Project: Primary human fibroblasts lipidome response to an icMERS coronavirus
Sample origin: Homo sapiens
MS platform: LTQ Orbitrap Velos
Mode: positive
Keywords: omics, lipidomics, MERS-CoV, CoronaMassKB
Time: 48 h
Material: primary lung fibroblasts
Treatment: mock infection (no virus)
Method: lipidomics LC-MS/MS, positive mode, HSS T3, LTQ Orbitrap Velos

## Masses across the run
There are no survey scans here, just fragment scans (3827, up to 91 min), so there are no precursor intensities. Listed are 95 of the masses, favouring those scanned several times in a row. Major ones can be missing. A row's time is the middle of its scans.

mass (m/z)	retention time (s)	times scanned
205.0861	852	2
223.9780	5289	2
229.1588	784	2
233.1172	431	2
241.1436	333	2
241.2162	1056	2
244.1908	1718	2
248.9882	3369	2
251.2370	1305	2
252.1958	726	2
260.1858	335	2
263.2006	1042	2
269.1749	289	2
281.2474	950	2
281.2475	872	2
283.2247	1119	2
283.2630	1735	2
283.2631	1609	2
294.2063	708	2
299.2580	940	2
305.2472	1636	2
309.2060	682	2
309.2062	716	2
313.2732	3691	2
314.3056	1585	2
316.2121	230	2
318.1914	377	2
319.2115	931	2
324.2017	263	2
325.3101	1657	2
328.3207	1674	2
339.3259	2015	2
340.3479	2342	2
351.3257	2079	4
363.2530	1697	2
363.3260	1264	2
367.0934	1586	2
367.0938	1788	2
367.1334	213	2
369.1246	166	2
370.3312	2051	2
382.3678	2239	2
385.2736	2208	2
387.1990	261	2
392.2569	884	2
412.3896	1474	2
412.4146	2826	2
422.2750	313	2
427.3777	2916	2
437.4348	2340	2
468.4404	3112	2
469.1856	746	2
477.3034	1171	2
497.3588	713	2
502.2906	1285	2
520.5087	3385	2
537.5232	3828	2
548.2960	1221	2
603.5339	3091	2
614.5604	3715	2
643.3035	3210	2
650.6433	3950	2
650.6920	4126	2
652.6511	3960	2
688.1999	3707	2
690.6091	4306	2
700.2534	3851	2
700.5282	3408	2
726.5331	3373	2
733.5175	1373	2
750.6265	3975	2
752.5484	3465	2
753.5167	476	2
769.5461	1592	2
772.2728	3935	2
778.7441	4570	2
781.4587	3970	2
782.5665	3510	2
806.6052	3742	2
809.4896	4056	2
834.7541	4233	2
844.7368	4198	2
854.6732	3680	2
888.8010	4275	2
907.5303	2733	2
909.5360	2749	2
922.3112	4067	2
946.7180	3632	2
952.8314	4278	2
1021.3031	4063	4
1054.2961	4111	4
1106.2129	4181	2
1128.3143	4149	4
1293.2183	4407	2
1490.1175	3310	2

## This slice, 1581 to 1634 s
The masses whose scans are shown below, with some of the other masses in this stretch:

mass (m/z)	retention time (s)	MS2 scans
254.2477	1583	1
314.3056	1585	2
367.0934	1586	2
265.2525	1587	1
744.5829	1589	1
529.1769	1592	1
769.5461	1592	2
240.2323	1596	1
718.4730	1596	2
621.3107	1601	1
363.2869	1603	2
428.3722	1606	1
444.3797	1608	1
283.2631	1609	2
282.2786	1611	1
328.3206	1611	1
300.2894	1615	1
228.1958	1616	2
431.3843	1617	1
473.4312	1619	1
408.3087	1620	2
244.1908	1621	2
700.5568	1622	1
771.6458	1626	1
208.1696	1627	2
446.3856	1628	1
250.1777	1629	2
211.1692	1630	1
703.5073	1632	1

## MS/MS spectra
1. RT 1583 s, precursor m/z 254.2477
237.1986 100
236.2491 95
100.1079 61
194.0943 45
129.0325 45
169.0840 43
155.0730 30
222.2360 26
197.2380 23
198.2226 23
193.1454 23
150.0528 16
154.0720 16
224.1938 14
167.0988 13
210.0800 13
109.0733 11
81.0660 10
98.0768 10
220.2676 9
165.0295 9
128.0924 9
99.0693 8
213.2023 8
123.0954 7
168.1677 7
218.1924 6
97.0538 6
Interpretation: Tentative composition C16H32NO+. A better scan would help confirm this. Some main peaks are unassigned, so the spectrum may be mixed.

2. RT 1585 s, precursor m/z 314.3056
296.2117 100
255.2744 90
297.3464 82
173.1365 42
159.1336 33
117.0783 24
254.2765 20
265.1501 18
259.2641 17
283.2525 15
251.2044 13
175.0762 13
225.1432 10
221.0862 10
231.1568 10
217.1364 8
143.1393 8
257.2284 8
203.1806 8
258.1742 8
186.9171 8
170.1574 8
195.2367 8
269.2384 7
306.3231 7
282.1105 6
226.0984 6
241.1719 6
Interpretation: Tentative composition C19H40NO2+. Some main peaks are unassigned, so the spectrum may be mixed.

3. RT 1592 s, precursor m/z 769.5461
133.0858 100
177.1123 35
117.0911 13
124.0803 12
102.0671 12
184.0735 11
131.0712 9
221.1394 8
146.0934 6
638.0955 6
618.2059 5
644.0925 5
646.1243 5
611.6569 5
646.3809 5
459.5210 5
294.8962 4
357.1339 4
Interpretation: Low-mass fragments fit 133.0858 C6H13O3+, 117.0911 C6H13O2+.

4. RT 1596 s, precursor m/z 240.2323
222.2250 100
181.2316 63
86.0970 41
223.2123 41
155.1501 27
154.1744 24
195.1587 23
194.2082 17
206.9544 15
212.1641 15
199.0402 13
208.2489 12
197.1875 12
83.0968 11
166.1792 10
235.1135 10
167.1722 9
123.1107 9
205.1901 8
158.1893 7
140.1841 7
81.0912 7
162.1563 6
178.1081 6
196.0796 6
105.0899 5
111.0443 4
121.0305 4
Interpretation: Tentative composition C15H30NO+. Some main peaks are unassigned, so the spectrum may be mixed.

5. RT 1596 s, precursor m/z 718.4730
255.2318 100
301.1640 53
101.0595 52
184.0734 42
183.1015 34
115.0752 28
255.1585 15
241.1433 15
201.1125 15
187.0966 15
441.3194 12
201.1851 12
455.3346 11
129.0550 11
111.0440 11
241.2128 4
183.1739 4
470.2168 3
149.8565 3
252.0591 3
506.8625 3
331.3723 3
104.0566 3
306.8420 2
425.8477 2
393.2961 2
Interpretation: Formula candidates: C37H68NO12+ 0.63. Under C37H68NO12+: fragment formulas: 455.3346 C26H47O6+, 441.3194 C25H45O6+, 301.1640 C15H25O6+, 255.2318 C16H31O2+, 255.1585 C14H23O4+, 241.1433 C13H21O4+, 201.1851 C12H25O2+, 201.1125 C10H17O4+, 187.0966 C9H15O4+, 183.1015 C10H15O3+, 129.0550 C6H9O3+, 115.0752 C6H11O2+, 111.0440 C6H7O2+, 101.0595 C5H9O2+.

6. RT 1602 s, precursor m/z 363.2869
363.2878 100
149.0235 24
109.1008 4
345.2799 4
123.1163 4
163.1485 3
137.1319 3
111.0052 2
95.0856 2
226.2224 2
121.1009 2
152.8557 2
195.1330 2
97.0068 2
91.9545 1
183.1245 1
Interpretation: Tentative composition C21H40NaO3+. This ion alone may not settle the call.

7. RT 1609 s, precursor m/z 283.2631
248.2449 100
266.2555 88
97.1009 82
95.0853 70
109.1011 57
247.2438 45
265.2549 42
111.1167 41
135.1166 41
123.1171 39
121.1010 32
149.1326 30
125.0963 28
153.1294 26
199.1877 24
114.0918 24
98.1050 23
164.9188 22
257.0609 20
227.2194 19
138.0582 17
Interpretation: The ion is C18H35O2+. A better scan would help confirm this.

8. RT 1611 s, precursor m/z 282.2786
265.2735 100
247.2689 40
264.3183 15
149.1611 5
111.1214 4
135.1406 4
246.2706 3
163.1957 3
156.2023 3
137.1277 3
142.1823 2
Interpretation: Tentative composition C18H36NO+. Some main peaks are unassigned, so the spectrum may be mixed.

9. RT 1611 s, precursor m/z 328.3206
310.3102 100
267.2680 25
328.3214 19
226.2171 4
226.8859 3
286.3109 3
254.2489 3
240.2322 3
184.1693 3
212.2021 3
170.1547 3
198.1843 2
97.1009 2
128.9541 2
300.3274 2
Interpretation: [M+H]+ of C20H41NO2; a weak lead is NAE 18:0, CCCCCCCCCCCCCCCCCC(=O)NCCO or something close to it. Estimated probability 0.57.
Ranked candidates for C20H41NO2 [M+H]+: NAE 18:0, CCCCCCCCCCCCCCCCCC(=O)NCCO (0.19) | N-(hydroxymethyl)-N-methyloctadecanamide, CCCCCCCCCCCCCCCCCC(=O)N(C)CO (0.07) | something else (0.74)
Peaks: 267.2680 = C18H35O+ (loss of C2H7NO) | 310.3102 = C20H40NO+ (loss of H2O) | 328.3214 = precursor

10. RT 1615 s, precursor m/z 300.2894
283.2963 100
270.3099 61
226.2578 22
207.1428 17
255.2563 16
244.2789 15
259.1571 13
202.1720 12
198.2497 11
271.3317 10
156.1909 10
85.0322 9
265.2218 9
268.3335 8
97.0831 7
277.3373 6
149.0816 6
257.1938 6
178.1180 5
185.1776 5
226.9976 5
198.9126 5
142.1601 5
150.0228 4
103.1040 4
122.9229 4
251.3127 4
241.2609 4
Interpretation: The ion is C18H38NO2+. Some main peaks are unassigned, so the spectrum may be mixed.

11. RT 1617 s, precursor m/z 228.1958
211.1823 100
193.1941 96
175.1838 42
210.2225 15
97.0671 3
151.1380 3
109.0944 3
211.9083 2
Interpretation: The ion is C13H26NO2+. A better scan would help confirm this. Some main peaks are unassigned, so the spectrum may be mixed.

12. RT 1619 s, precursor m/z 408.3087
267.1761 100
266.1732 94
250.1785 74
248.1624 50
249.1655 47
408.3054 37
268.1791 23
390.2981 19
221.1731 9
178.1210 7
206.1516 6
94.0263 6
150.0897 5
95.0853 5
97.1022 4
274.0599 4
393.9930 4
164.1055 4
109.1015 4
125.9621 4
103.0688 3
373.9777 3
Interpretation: Tentative composition C24H42NO4+. A better scan would help confirm this.

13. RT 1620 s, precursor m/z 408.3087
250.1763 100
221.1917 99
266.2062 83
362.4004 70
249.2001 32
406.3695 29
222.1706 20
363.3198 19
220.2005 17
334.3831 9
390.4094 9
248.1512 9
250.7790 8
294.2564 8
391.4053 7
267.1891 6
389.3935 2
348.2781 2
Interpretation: Tentative composition C24H42NO4+. A better scan would help confirm this. Some main peaks are unassigned, so the spectrum may be mixed.

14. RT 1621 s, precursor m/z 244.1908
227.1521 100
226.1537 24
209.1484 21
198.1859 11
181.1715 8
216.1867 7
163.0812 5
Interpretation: Tentative composition C13H26NO3+.

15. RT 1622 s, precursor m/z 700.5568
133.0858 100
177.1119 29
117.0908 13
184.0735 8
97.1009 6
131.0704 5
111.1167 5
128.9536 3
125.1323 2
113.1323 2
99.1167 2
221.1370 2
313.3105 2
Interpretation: [M+NH4]+ of C36H74O11; a weak lead is CCCCCCCCCCCCCCCCOCCOCCOCCOCCOCCOCCOCCOCCOCCOCCO or something close to it. Estimated probability 0.52. Likely class: Organooxygen compounds.
Ranked candidates for C36H74O11 [M+NH4]+: CCCCCCCCCCCCCCCCOCCOCCOCCOCCOCCOCCOCCOCCOCCOCCO (0.31) | something else (0.69)
Peaks: 97.1009 = C7H13+ | 111.1167 = C8H15+ | 117.0908 = C6H13O2+ | 131.0704 = C6H11O3+ | 133.0858 = C6H13O3+ | 177.1119 = C8H17O4+

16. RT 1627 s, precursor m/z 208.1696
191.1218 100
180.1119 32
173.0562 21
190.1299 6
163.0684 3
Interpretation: The ion is C13H22NO+. A better scan would help confirm this. Some main peaks are unassigned, so the spectrum may be mixed.

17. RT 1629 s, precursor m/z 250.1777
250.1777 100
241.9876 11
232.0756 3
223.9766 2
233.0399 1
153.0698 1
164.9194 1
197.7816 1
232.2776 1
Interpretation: The ion is C13H25NNaO2+. This ion alone may not settle the call.

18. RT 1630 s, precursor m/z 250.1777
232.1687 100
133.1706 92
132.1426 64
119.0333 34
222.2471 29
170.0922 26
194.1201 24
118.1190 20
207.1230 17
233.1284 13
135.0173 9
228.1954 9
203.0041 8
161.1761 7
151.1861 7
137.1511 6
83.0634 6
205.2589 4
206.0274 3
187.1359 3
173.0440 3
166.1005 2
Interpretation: The ion is C13H25NNaO2+. This ion alone may not settle the call.

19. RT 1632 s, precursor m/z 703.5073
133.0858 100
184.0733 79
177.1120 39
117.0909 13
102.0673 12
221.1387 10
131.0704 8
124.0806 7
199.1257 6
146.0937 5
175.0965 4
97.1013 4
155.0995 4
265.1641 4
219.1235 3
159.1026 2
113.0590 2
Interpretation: Low-mass fragments fit 133.0858 C6H13O3+, 131.0704 C6H11O3+, 117.0909 C6H13O2+.

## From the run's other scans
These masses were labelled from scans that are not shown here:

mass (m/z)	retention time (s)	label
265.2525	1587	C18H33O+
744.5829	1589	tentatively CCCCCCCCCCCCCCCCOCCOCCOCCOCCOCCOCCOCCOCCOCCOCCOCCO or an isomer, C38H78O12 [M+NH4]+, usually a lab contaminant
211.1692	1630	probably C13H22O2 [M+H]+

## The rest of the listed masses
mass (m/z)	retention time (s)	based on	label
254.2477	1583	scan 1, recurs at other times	tentatively C16H32NO+ (the spectrum may be mixed) (perhaps background, or a peak's tail)
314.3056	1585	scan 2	tentatively C19H40NO2+ (the spectrum may be mixed)
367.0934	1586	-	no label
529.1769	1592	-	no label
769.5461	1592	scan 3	no label
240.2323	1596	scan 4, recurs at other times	tentatively C15H30NO+ (the spectrum may be mixed) (perhaps background, or a peak's tail)
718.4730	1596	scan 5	no label
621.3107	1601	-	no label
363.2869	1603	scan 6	tentatively C21H40NaO3+
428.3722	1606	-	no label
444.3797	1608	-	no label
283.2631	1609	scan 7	probably C18H35O2+
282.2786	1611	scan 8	tentatively C18H36NO+ (the spectrum may be mixed)
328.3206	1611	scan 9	tentatively NAE 18:0 or an isomer, C20H41NO2 [M+H]+
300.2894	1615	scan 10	probably C18H38NO2+ (the spectrum may be mixed)
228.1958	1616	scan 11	probably C13H26NO2+ (the spectrum may be mixed)
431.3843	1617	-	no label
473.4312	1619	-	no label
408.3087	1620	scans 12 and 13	tentatively C24H42NO4+
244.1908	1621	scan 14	tentatively C13H26NO3+
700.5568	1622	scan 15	tentatively CCCCCCCCCCCCCCCCOCCOCCOCCOCCOCCOCCOCCOCCOCCOCCO or an isomer, C36H74O11 [M+NH4]+, usually a lab contaminant
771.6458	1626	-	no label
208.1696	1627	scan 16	probably C13H22NO+ (the spectrum may be mixed)
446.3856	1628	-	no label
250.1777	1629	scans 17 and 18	probably C13H25NNaO2+
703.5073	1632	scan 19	no label